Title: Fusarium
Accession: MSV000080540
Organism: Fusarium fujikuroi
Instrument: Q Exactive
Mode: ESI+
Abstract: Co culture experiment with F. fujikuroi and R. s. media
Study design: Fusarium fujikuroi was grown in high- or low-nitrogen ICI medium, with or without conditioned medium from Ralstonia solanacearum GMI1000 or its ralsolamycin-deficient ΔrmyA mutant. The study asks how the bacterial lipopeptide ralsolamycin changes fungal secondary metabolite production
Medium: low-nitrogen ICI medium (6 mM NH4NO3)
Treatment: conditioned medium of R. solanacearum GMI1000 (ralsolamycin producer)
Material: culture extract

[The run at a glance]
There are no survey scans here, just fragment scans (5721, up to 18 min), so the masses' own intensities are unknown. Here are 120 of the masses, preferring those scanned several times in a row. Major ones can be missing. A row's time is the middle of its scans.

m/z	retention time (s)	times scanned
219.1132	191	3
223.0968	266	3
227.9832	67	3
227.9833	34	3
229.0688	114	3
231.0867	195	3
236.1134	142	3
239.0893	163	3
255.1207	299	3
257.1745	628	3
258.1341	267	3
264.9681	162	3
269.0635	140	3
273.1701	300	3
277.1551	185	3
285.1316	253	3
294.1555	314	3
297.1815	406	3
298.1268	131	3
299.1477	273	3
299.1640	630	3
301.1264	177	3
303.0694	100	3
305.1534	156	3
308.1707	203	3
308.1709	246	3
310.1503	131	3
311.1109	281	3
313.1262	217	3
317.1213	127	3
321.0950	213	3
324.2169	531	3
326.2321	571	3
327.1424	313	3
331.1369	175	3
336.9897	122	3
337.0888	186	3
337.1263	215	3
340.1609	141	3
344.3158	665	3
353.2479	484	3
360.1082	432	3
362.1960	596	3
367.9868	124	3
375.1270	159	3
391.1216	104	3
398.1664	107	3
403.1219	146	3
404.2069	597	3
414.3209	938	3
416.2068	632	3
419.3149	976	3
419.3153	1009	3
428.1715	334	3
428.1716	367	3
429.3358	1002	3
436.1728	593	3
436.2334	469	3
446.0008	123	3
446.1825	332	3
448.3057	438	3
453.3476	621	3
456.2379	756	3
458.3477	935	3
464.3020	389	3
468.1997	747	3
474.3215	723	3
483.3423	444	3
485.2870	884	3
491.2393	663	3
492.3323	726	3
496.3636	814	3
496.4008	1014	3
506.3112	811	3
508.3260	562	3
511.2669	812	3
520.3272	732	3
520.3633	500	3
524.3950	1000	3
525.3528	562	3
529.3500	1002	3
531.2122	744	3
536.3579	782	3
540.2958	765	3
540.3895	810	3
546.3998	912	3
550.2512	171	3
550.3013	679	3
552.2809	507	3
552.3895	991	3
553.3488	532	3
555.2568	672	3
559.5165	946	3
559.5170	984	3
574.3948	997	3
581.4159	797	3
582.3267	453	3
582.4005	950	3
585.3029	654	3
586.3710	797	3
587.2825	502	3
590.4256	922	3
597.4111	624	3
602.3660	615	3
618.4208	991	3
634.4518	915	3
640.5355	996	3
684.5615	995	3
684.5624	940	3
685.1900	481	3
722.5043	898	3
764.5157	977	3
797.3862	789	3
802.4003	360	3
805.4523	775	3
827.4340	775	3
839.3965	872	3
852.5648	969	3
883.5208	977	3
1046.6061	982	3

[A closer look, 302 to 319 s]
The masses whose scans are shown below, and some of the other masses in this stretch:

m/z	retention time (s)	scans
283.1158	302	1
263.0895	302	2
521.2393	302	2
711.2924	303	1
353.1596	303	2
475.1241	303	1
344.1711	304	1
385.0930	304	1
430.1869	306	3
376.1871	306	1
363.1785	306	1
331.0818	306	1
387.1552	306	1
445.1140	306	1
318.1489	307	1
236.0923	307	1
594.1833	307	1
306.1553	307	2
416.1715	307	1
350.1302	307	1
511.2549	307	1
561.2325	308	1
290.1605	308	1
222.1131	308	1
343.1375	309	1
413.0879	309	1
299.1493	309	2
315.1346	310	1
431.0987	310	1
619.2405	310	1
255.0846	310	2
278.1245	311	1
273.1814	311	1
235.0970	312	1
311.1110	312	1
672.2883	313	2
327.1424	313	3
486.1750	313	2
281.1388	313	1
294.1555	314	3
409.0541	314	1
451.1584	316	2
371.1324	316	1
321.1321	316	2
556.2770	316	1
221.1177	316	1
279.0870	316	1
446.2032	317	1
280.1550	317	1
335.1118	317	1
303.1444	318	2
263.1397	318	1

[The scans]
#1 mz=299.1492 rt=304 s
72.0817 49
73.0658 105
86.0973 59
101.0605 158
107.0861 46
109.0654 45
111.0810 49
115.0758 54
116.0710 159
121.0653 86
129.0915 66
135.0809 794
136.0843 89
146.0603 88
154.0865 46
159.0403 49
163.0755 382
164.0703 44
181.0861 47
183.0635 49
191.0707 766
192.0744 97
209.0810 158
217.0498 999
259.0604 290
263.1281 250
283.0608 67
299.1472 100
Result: Tentative composition C15H23O6+. Another ion of the same compound would help confirm this.

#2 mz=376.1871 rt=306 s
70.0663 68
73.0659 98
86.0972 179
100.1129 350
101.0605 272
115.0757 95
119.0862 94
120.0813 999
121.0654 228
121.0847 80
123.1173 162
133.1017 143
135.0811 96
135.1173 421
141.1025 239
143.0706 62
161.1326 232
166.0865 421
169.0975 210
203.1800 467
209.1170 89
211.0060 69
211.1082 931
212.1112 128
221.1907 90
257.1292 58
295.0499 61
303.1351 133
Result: By mass alone: 161.1326 C12H17+, 143.0706 C7H11O3+, 135.1173 C10H15+, 135.0811 C9H11O+, 133.1017 C10H13+, 123.1173 C9H15+, 121.0654 C8H9O+, 120.0813 C8H10N+, 119.0862 C9H11+, 115.0757 C6H11O2+, 101.0605 C5H9O2+, 100.1129 C6H14N+, 86.0972 C5H12N+. Possible markers: 120.0813 (phenylalanine immonium), 86.0972 (leucine or isoleucine immonium). Ranked ion formulas (unconfirmed): C19H26N3O5+ 0.35.

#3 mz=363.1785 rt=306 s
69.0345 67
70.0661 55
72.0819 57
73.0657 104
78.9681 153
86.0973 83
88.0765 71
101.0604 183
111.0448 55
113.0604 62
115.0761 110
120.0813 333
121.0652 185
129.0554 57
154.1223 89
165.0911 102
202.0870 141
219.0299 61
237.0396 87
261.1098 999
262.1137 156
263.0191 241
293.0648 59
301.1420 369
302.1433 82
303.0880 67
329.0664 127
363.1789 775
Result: By mass alone: 129.0554 C6H9O3+, 121.0652 C8H9O+, 120.0813 C8H10N+, 115.0761 C6H11O2+, 113.0604 C6H9O2+, 111.0448 C6H7O2+, 101.0604 C5H9O2+, 88.0765 C4H10NO+, 86.0973 C5H12N+, 73.0657 C4H9O+, 69.0345 C4H5O+. Possible markers: 120.0813 (phenylalanine immonium).

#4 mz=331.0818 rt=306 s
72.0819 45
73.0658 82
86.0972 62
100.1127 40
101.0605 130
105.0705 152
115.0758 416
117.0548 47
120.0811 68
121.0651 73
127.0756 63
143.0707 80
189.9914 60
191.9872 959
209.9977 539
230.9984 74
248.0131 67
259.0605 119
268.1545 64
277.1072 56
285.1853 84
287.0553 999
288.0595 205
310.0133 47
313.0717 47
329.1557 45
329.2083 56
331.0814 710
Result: By mass alone: 143.0707 C7H11O3+, 121.0651 C8H9O+, 120.0811 C8H10N+, 115.0758 C6H11O2+, 105.0705 C8H9+, 101.0605 C5H9O2+, 86.0972 C5H12N+.

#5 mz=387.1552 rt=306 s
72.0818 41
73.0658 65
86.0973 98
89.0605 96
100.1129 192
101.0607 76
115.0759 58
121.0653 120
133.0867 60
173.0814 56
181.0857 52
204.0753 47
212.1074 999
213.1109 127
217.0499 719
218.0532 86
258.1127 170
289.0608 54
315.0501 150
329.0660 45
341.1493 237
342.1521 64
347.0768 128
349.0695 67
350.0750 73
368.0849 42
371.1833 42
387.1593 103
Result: Tentative composition C20H23N2O6+.
Peak formulas, by exact mass: 387.1593 precursor | 341.1493 C19H21N2O4+ | 289.0608 C17H9N2O3+ | 258.1127 C15H16NO3+ | 217.0499 C12H9O4+ | 212.1074 C14H14NO+ | 181.0857 C10H13O3+ | 173.0814 C8H13O4+ | 133.0867 C6H13O3+ | 121.0653 C8H9O+ | 115.0759 C6H11O2+ | 101.0607 C5H9O2+ | 100.1129 C6H14N+ | 89.0605 C4H9O2+ | 86.0973 C5H12N+ | 73.0658 C4H9O+ | 72.0818 C4H10N+

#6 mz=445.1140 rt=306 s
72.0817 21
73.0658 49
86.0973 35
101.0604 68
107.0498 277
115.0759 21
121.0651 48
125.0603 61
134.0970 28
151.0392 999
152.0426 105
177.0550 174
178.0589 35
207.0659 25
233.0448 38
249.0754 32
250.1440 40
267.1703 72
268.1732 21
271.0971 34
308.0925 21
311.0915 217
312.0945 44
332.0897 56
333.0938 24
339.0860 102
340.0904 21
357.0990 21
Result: By mass alone: 125.0603 C7H9O2+, 107.0498 C7H7O+, 101.0604 C5H9O2+.

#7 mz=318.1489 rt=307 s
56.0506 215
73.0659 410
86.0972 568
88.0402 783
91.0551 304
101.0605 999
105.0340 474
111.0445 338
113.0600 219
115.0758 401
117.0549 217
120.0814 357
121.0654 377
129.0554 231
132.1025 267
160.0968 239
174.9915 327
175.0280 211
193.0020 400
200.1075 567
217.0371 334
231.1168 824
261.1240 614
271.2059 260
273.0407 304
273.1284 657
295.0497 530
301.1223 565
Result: Precursor loses NH3 to 301.1223, CH3NO to 273.1284. Ranked ion formulas (unconfirmed): C21H20NO2+ 0.76; C13H24N3O4S+ 0.20. Top candidate: [M+H]+ of C21H19NO2. Assuming C21H20NO2+: assigned ions: 301.1223 C21H17O2+, 273.1284 C20H17O+, 231.1168 C18H15+, 200.1075 C13H14NO+, 121.0654 C8H9O+, 120.0814 C8H10N+, 115.0758 C6H11O2+, 113.0600 C6H9O2+, 111.0445 C6H7O2+, 105.0340 C7H5O+, 101.0605 C5H9O2+, 91.0551 C7H7+, 88.0402 C3H6NO2+, 86.0972 C5H12N+, 73.0659 C4H9O+.

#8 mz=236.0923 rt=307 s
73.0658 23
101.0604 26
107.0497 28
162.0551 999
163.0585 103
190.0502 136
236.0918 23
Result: Likely formula C12H13NO4 ([M+H]+, ion C12H14NO4+).
Peak formulas, by exact mass: 236.0918 precursor | 190.0502 C10H8NO3+ | 162.0551 C9H8NO2+
Possible structures for C12H13NO4 [M+H]+ (probability): 11% CCOC(=O)CC1C(=O)Nc2ccc(O)cc21 (in silico) | 89% none of these

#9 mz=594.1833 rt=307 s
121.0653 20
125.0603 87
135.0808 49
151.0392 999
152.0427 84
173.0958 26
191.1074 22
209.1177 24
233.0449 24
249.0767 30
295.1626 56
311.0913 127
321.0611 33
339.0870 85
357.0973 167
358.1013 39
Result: By mass alone: 125.0603 C7H9O2+. Ranked ion formulas (unconfirmed): C31H29N3NaO8+ 0.12.

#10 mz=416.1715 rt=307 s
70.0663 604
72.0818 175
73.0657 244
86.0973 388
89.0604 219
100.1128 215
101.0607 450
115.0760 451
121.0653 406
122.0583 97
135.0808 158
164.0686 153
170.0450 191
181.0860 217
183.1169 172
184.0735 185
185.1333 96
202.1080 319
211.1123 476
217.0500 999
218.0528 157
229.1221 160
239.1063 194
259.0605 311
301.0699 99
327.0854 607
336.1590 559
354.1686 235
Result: By mass alone: 135.0808 C9H11O+, 121.0653 C8H9O+, 115.0760 C6H11O2+, 101.0607 C5H9O2+, 100.1128 C6H14N+, 89.0604 C4H9O2+, 86.0973 C5H12N+, 73.0657 C4H9O+, 72.0818 C4H10N+. Possible markers: 89.0604 (polyethylene glycol unit).

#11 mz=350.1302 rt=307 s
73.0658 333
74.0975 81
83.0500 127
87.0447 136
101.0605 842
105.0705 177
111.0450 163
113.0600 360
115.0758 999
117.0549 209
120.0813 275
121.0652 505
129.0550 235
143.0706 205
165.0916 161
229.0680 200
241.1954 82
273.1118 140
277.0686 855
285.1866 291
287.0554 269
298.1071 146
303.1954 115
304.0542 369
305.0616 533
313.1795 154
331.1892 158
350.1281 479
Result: By mass alone: 143.0706 C7H11O3+, 129.0550 C6H9O3+, 121.0652 C8H9O+, 120.0813 C8H10N+, 117.0549 C5H9O3+, 115.0758 C6H11O2+, 113.0600 C6H9O2+, 111.0450 C6H7O2+, 105.0705 C8H9+, 101.0605 C5H9O2+, 87.0447 C4H7O2+, 83.0500 C5H7O+. Possible markers: 120.0813 (phenylalanine immonium).

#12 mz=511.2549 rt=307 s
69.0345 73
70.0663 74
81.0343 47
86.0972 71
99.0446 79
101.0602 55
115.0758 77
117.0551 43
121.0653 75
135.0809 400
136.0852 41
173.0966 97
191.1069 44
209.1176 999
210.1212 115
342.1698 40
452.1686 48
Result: By mass alone: 135.0809 C9H11O+, 121.0653 C8H9O+, 115.0758 C6H11O2+, 101.0602 C5H9O2+, 99.0446 C5H7O2+, 86.0972 C5H12N+.

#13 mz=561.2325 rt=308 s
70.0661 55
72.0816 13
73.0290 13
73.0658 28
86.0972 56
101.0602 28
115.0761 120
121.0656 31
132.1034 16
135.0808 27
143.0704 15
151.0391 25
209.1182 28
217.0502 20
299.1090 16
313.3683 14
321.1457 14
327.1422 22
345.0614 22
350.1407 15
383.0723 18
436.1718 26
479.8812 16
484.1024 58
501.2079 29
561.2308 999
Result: By mass alone: 135.0808 C9H11O+, 121.0656 C8H9O+, 115.0761 C6H11O2+, 101.0602 C5H9O2+, 86.0972 C5H12N+, 73.0658 C4H9O+, 73.0290 C3H5O2+, 72.0816 C4H10N+, 70.0661 C4H8N+. Possible markers: 86.0972 (leucine or isoleucine immonium), 70.0661 (proline immonium).

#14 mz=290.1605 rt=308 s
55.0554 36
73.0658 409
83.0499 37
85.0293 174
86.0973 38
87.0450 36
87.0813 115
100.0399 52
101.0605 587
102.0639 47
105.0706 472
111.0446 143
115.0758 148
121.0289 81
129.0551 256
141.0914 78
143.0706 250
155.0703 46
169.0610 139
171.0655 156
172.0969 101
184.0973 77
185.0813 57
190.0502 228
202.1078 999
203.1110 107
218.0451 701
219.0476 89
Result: Precursor loses C8H13NO5 to 87.0813. By mass alone: 143.0706 C7H11O3+, 141.0914 C8H13O2+, 129.0551 C6H9O3+, 115.0758 C6H11O2+, 111.0446 C6H7O2+, 101.0605 C5H9O2+, 100.0399 C4H6NO2+, 87.0813 C5H11O+, 85.0293 C4H5O2+.

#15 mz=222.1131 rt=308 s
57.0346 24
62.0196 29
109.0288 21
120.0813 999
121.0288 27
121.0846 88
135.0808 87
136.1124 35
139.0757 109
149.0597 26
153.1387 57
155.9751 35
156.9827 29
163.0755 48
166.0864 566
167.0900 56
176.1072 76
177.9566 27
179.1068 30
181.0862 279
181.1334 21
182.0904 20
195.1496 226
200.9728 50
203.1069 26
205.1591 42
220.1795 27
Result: Likely formula C12H15NO3 ([M+H]+, ion C12H16NO3+).
Peak formulas, by exact mass: 181.0862 C10H13O3+ | 176.1072 C11H14NO+ | 166.0864 C9H12NO2+ | 163.0755 C10H11O2+ | 139.0757 C8H11O2+ | 135.0808 C9H11O+ | 120.0813 C8H10N+

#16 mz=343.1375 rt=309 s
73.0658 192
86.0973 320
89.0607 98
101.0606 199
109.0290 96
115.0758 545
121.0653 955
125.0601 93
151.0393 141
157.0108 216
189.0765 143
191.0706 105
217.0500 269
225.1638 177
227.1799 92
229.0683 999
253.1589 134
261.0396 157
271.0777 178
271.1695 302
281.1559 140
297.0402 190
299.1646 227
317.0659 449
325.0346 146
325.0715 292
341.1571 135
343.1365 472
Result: By mass alone: 125.0601 C7H9O2+, 121.0653 C8H9O+, 115.0758 C6H11O2+, 109.0290 C6H5O2+, 101.0606 C5H9O2+, 89.0607 C4H9O2+, 86.0973 C5H12N+, 73.0658 C4H9O+. Possible markers: 86.0973 (leucine or isoleucine immonium).

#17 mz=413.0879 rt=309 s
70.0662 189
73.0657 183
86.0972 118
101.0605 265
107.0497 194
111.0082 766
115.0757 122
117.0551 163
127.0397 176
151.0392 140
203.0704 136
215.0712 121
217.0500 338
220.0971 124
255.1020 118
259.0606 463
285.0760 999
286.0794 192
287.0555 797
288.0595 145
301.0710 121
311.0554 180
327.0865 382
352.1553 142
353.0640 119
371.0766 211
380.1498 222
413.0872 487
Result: Ranked ion formulas (unconfirmed): C18H17F3N2O4P+ 0.53. Top candidate: [M+H]+ of C18H16F3N2O4P. Assuming C18H17F3N2O4P+: peaks explained: 371.0766 C16H15F3N2O3P+, 86.0972 C5H12N+, 73.0657 C4H9O+, 70.0662 C4H8N+.

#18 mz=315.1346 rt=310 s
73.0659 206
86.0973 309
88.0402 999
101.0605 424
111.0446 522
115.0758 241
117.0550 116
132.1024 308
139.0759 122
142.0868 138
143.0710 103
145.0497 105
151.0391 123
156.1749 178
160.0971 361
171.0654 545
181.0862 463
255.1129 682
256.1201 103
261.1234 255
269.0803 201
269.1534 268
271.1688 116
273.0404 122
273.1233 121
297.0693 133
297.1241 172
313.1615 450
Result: Precursor loses H2O to 297.1241. By mass alone: 143.0710 C7H11O3+, 142.0868 C7H12NO2+, 132.1024 C6H14NO2+, 117.0550 C5H9O3+, 115.0758 C6H11O2+, 111.0446 C6H7O2+, 101.0605 C5H9O2+, 88.0402 C3H6NO2+, 86.0973 C5H12N+. Possible markers: 86.0973 (leucine or isoleucine immonium). Ranked ion formulas (unconfirmed): C17H19N2O4+ 0.39.

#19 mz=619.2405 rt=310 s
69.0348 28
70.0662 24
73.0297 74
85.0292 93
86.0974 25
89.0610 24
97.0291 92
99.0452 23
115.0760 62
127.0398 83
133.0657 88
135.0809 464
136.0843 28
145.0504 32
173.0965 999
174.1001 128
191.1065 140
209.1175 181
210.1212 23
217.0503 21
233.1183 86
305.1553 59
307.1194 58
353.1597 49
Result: By mass alone: 135.0809 C9H11O+, 127.0398 C6H7O3+, 115.0760 C6H11O2+, 97.0291 C5H5O2+, 85.0292 C4H5O2+.

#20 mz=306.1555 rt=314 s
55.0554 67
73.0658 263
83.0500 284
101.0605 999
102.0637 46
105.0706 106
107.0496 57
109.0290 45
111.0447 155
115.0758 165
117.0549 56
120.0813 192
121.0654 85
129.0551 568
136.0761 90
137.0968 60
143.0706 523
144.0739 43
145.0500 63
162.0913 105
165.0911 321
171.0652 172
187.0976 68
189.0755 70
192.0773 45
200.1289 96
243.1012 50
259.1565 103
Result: Tentative composition C13H24NO7+.
Peak formulas, by exact mass: 200.1289 C10H18NO3+ | 189.0755 C8H13O5+ | 187.0976 C9H15O4+ | 171.0652 C8H11O4+ | 165.0911 C10H13O2+ | 162.0913 C10H12NO+ | 145.0500 C6H9O4+ | 143.0706 C7H11O3+ | 137.0968 C9H13O+ | 129.0551 C6H9O3+ | 121.0654 C8H9O+ | 117.0549 C5H9O3+ | 115.0758 C6H11O2+ | 111.0447 C6H7O2+ | 109.0290 C6H5O2+ | 107.0496 C7H7O+ | 105.0706 C8H9+ | 101.0605 C5H9O2+ | 83.0500 C5H7O+ | 73.0658 C4H9O+

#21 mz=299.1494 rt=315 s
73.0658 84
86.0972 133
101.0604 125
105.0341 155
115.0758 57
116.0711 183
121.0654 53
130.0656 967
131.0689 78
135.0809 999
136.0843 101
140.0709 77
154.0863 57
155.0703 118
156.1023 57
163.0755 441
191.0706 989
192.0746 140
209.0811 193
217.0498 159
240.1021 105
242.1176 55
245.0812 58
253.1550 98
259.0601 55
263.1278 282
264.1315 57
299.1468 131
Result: By mass alone: 156.1023 C8H14NO2+, 140.0709 C7H10NO2+, 135.0809 C9H11O+, 130.0656 C9H8N+, 121.0654 C8H9O+, 116.0711 C5H10NO2+, 115.0758 C6H11O2+, 101.0604 C5H9O2+, 86.0972 C5H12N+. Possible markers: 130.0656 (indole methylene).

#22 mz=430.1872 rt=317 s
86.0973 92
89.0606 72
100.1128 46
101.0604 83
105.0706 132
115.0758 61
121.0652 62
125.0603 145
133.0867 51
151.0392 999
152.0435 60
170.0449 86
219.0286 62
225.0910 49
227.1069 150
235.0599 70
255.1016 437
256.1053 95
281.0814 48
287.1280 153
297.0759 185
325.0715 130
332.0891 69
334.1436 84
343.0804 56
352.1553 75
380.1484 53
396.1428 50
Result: Likely calcium adduct ion: CaC17H32N3O7+.

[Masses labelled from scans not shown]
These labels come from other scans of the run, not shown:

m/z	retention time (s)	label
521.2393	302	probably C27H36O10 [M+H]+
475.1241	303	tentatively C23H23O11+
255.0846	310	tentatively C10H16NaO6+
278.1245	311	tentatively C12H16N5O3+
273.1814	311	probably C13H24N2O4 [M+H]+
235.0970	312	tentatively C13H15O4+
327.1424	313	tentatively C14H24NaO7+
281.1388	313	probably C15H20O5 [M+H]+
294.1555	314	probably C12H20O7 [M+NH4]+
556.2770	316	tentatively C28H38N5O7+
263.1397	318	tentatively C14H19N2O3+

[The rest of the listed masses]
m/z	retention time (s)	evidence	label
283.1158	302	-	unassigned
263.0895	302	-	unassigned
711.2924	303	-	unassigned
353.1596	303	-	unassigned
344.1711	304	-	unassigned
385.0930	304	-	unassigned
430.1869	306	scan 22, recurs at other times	probably a calcium adduct ion (perhaps background, or a peak's tail)
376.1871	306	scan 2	unassigned
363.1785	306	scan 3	unassigned
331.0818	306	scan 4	unassigned
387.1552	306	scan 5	tentatively C20H23N2O6+
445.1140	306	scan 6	unassigned
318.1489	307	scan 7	unassigned
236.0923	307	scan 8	probably C12H13NO4 [M+H]+
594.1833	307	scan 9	unassigned
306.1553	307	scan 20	tentatively C13H24NO7+
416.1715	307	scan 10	unassigned
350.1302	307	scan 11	unassigned
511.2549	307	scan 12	unassigned
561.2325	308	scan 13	unassigned
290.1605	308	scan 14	unassigned
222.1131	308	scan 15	probably C12H15NO3 [M+H]+
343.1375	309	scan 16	unassigned
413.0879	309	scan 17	unassigned
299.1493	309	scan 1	tentatively C15H23O6+
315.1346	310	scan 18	unassigned
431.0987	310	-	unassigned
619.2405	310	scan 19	unassigned
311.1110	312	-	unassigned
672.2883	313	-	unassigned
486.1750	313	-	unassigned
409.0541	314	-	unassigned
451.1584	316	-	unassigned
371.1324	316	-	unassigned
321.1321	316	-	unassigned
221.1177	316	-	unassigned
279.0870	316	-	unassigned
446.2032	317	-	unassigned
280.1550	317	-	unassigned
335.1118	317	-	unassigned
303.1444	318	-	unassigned